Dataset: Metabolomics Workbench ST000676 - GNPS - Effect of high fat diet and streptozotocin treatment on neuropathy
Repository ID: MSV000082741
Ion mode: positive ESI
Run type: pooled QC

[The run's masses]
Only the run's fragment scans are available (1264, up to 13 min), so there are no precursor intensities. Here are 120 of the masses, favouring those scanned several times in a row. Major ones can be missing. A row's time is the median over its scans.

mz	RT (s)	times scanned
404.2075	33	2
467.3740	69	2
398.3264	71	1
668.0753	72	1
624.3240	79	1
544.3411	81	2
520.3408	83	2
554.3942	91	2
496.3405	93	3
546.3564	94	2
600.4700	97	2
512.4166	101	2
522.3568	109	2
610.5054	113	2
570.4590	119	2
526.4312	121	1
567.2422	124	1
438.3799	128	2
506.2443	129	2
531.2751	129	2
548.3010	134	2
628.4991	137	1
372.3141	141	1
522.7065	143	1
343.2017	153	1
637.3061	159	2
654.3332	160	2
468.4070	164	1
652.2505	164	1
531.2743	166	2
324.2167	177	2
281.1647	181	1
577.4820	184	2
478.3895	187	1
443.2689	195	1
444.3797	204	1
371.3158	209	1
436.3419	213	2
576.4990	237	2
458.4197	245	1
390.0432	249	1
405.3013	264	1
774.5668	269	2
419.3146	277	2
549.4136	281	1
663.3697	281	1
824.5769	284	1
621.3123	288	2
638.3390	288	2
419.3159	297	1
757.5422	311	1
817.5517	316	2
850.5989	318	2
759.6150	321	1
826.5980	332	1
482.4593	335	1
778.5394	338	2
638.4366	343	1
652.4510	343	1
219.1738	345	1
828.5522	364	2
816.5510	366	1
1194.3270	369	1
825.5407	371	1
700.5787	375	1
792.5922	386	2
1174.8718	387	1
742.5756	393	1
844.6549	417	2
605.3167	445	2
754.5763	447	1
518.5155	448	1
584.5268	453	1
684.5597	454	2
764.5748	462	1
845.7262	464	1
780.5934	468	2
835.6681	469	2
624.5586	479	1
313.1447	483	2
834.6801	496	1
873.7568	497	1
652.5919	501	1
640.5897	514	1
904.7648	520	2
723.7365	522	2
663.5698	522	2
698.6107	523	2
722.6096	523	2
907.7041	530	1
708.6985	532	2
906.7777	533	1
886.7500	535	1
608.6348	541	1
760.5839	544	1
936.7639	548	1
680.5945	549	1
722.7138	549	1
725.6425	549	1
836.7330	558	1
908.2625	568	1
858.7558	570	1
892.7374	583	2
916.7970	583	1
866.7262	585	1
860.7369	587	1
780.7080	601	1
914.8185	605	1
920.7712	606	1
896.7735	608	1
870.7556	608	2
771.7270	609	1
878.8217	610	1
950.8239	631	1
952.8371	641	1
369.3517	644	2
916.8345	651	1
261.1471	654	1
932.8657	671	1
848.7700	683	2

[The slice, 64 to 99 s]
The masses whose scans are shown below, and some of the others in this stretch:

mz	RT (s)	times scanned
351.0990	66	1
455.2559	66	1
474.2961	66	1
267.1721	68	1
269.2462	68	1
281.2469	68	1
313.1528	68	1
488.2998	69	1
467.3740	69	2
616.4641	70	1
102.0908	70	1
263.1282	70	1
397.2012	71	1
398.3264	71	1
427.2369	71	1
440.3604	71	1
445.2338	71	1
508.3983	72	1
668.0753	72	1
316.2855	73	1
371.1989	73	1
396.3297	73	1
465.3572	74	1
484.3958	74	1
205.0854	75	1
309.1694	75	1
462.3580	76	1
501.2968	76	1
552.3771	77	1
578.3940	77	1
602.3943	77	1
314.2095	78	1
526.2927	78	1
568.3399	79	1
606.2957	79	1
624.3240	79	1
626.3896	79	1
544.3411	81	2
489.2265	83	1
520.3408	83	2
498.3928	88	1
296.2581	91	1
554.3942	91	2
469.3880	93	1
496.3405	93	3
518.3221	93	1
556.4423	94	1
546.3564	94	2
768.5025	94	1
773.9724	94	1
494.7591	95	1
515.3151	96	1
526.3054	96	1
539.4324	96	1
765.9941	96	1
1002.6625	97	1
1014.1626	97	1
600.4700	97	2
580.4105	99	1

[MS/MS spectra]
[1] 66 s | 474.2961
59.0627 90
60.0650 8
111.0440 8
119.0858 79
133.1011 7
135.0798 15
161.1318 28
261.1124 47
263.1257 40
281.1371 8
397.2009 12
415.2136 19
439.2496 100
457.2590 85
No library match. No confident formula. Fragments with one fitting formula: 161.1318 C12H17+, 133.1011 C10H13+, 119.0858 C9H11+, 111.0440 C6H7O2+.

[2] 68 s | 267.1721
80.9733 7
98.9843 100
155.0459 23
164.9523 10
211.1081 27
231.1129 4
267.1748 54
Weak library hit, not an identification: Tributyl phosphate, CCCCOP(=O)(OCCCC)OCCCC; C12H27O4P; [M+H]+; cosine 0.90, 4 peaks. Ranked ion formulas (unconfirmed): C12H28O4P+, score 0.57. If right, neutral C12H27O4P, [M+H]+. Under C12H28O4P+: assigned product ions: 211.1081 C8H20O4P+, 155.0459 C4H12O4P+, 98.9843 H4O4P+, 80.9733 H2O3P+. Neutral losses: C4H8 to 211.1081.

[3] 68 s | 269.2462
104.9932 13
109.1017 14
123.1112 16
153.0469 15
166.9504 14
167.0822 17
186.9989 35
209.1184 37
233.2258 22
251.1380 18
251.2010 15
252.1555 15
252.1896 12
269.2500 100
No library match. No confident formula. Fragments with one fitting formula: 109.1017 C8H13+.

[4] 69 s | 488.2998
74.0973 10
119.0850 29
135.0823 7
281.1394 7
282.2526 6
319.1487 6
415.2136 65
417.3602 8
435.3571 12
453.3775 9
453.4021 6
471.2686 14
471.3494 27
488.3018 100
Tentative composition C28H42NO6+. A better scan would help confirm this.

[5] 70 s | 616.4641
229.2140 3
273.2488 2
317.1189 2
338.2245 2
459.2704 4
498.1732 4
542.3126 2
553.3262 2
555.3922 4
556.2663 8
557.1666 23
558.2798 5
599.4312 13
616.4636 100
Composition C30H66NO11+; not identified further. A better scan would help confirm this.

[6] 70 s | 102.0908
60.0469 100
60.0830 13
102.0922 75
Tentative composition C5H12NO+.

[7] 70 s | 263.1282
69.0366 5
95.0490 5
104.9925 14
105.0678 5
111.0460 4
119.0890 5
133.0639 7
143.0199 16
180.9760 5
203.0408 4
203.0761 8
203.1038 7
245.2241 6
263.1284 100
Tentative composition C15H19O4+.

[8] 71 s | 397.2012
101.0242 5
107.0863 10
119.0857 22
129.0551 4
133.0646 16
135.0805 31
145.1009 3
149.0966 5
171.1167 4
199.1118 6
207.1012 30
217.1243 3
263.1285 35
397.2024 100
Tentative composition C24H29O5+. Estimated probability 0.58.
Candidates for C24H30O6 [M+H-H2O]+, with the chance of each: Dimethyldibenzylidene sorbitol, Cc1ccc(C2OC3COC(c4ccc(C)c(C)c4)OC3C(C(O)CO)O2)cc1C (0.10); Cc1cc(C)cc(C2OC3COC(c4cc(C)cc(C)c4)OC3C(C(O)CO)O2)c1 (0.03); other (0.87)
Fragment ions: 397.2024 C24H29O5+ (precursor); 263.1285 C15H19O4+ loss of C9H10O; 207.1012 C12H15O3+ loss of C12H14O2; 199.1118 C14H15O+ loss of C10H14O4; 171.1167 C13H15+; 149.0966 C10H13O+; 145.1009 C11H13+; 135.0805 C9H11O+; 133.0646 C9H9O+; 129.0551 C6H9O3+; 119.0857 C9H11+; 107.0863 C8H11+; 101.0242 C4H5O3+

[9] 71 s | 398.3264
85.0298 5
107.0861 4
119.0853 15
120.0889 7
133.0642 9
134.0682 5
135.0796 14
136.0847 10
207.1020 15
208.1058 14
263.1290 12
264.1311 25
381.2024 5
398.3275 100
Tentative composition C23H44NO4+.

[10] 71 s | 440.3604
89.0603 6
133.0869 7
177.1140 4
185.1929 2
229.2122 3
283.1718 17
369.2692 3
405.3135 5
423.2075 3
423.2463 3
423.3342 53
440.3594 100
Tentative composition C22H50NO7+. A better scan would help confirm this.

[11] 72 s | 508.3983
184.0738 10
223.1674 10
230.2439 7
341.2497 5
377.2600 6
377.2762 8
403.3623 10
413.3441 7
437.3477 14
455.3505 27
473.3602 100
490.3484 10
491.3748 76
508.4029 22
C30H54NO5+; most likely C30H50O5 as [M+NH4]+. No structure assigned. A better scan would help confirm this. Estimated probability 0.91.
Fragment ions: 508.4029 C30H54NO5+ (precursor); 491.3748 C30H51O5+ loss of NH3; 473.3602 C30H49O4+ loss of H2O + NH3; 455.3505 C30H47O3+ loss of 2 H2O + NH3; 437.3477 C26H47NO4+•

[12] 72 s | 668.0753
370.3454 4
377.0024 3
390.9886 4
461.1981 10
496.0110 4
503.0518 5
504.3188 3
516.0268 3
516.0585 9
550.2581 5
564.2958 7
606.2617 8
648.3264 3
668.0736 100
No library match. No confident formula.

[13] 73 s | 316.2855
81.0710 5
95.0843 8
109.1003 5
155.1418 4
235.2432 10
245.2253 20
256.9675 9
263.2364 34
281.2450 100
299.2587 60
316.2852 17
Composition C18H38NO3+; not identified further. A better scan would help confirm this. Estimated probability 0.97.
Fragment ions: 316.2852 C18H38NO3+ (precursor); 299.2587 C18H35O3+ loss of NH3; 263.2364 C18H31O+ loss of 2 H2O + NH3; 245.2253 C18H29+; 109.1003 C8H13+

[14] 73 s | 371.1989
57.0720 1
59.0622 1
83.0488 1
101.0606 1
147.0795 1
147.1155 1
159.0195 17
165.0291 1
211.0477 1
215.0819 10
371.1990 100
Likely metal adduct ion. Estimated probability 0.51.

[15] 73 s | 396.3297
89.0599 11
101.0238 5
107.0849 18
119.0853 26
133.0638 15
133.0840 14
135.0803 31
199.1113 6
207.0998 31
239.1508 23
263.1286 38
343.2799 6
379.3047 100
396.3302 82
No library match. No confident formula. Fragments with one fitting formula: 135.0803 C9H11O+, 119.0853 C9H11+, 107.0849 C8H11+, 101.0238 C4H5O3+, 89.0599 C4H9O2+.

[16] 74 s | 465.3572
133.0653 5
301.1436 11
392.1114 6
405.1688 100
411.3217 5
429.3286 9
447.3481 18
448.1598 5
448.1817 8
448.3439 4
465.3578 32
Tentative composition C28H49O5+. A better scan would help confirm this.

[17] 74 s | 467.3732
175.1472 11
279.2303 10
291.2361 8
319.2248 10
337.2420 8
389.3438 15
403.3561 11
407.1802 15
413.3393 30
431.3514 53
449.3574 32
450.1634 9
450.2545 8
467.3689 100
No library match. No confident formula. Neutral losses: 2 H2O to 431.3514, 3 H2O to 413.3393, CH2O2 + H2O to 403.3561.

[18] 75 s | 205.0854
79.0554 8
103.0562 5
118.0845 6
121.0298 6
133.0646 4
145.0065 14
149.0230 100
Composition C12H13O3+; not identified further. A better scan would help confirm this. Estimated probability 0.92.
Candidates for C12H14O4 [M+H-H2O]+, with the chance of each: Monobutyl phthalate, CCCCOC(=O)c1ccccc1C(=O)O (0.27); other (0.73)
Fragment ions: 149.0230 C8H5O3+ loss of C4H8; 133.0646 C9H9O+ loss of C3H4O2

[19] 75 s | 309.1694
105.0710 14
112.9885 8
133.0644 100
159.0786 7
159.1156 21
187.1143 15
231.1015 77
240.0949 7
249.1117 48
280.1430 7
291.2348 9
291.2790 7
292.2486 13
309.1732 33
Tentative composition C17H25O5+. A better scan would help confirm this. Estimated probability 0.73.
Fragment ions: 249.1117 C14H17O4+ loss of C3H8O; 231.1015 C14H15O3+; 133.0644 C9H9O+ loss of C8H16O4

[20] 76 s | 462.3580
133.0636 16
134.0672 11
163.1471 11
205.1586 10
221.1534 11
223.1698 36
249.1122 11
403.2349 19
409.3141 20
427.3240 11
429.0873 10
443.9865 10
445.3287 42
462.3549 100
Tentative composition C28H48NO4+.

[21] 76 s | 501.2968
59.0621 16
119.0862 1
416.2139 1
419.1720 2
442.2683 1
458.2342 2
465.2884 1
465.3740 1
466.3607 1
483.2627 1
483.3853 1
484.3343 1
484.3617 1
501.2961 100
Tentative composition C28H41N2O6+. This ion alone may not settle the call.

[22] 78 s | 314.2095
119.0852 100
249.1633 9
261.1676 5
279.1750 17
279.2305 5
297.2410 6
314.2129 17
Tentative composition C18H29NNaO2+. This ion alone may not settle the call. Estimated probability 0.89.
Fragment ions: 119.0852 C9H11+ loss of C9H18NNaO2

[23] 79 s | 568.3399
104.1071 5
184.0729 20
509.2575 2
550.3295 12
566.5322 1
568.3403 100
Fragments are those of a lysophosphatidylcholine. Mass fits LPC 22:6, C30H50NO7P, as [M+H]+.
Fragment ions: 568.3403 C30H51NO7P+ (precursor); 550.3295 C30H49NO6P+ loss of H2O; 184.0729 C5H15NO4P+; 104.1071 C5H14NO+

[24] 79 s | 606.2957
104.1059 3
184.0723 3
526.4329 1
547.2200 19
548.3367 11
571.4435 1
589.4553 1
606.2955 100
Appears at about the same time as scan 23, and together they fit one molecule, C30H50NO7P, as [M+H]+ there and [M+K]+ here. So this ion is probably C30H50KNO7P+.
Fragment ions: 606.2955 C30H50KNO7P+ (precursor); 547.2200 C27H41KO7P+ loss of C3H9N; 104.1059 C5H14NO+

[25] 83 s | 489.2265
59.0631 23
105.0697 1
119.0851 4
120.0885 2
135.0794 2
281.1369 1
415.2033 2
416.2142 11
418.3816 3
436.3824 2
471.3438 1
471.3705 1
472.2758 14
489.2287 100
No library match. No confident formula. Fragments with one fitting formula: 119.0851 C9H11+, 105.0697 C8H9+.

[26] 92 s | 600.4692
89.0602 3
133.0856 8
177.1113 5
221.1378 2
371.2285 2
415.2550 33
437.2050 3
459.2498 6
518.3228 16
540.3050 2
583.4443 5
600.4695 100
Tentatively Polidocanol, CCCCCCCCCCCCOCCOCCOCCOCCOCCOCCOCCOCCOCCO or a related isomer (C30H62O10, [M+NH4]+). Estimated probability 0.66.
Fragment ions: 600.4695 C30H66NO10+ (precursor); 415.2550 C18H39O10+ loss of C12H27N; 371.2285 C16H35O9+; 221.1378 C10H21O5+; 177.1113 C8H17O4+; 133.0856 C6H13O3+; 89.0602 C4H9O2+

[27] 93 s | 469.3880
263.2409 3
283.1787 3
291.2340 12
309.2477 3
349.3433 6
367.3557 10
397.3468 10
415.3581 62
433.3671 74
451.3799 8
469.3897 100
C28H53O5+; most likely C28H52O5 as [M+H]+. No structure assigned. Estimated probability 0.86.
Fragment ions: 469.3897 C28H53O5+ (precursor); 451.3799 C28H51O4+ loss of H2O; 433.3671 C28H49O3+ loss of 2 H2O; 415.3581 C28H47O2+ loss of 3 H2O; 397.3468 C28H45O+; 367.3557 C24H47O2+ loss of C4H6O3

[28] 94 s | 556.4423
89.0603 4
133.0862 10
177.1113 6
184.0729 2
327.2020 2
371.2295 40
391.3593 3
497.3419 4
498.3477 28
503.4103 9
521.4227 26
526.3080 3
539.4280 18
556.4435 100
Composition C28H62NO9+; not identified further. A better scan would help confirm this.

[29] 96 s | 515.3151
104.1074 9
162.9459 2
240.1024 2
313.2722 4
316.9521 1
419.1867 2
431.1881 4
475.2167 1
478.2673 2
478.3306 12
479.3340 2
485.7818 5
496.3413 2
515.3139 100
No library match. No confident formula. Fragments with one fitting formula: 104.1074 C5H14NO+.

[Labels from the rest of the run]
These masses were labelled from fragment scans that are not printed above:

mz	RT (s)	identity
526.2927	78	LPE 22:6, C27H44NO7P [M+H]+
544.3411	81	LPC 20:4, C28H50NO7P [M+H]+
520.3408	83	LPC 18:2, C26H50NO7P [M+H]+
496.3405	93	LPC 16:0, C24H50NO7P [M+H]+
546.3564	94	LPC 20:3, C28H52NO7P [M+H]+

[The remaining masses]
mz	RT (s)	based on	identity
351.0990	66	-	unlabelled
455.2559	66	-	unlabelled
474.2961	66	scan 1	unlabelled
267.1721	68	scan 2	unlabelled
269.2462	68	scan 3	unlabelled
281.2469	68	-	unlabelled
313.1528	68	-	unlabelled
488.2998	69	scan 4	tentatively C28H42NO6+
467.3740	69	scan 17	unlabelled
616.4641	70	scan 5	probably C30H66NO11+
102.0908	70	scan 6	tentatively C5H12NO+
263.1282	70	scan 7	tentatively C15H19O4+
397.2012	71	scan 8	tentatively C24H29O5+
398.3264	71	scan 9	tentatively C23H44NO4+
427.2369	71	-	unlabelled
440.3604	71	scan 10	tentatively C22H50NO7+
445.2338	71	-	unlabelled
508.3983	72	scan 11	probably C30H50O5 [M+NH4]+
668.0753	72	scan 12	unlabelled
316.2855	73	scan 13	probably C18H38NO3+
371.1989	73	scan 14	probably a metal adduct ion
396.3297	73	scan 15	unlabelled
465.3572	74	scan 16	tentatively C28H49O5+
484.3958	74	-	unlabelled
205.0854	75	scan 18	probably C12H13O3+
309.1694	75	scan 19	tentatively C17H25O5+
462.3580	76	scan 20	tentatively C28H48NO4+
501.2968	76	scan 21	tentatively C28H41N2O6+
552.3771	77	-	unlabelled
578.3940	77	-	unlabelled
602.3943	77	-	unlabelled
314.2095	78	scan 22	tentatively C18H29NNaO2+
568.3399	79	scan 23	LPC 22:6, C30H50NO7P [M+H]+
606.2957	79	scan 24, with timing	probably [M+K]+ of the molecule that gives 568.3399 (LPC 22:6)
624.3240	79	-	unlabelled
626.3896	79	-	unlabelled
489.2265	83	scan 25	unlabelled
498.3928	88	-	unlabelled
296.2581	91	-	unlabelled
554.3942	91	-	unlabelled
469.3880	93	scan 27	probably C28H52O5 [M+H]+
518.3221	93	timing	probably [M+Na]+ of the molecule that gives 496.3405 (LPC 16:0)
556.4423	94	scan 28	probably C28H62NO9+, in a PEG-type series, so probably a contaminant
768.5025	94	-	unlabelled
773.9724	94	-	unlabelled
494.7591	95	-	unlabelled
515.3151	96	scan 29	unlabelled
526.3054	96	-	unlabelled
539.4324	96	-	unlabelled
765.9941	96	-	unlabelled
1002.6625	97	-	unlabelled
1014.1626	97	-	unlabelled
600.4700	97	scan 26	tentatively Polidocanol or an isomer, C30H62O10 [M+NH4]+, usually a lab contaminant
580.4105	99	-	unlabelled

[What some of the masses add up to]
- At 79 s, 2 masses probably come from one molecule, LPC 22:6 (C30H50NO7P): 568.3399 [M+H]+ and 606.2957 [M+K]+.
- At 93 s, 2 masses probably come from one molecule, LPC 16:0 (C24H50NO7P): 496.3405 [M+H]+ and 518.3221 [M+Na]+.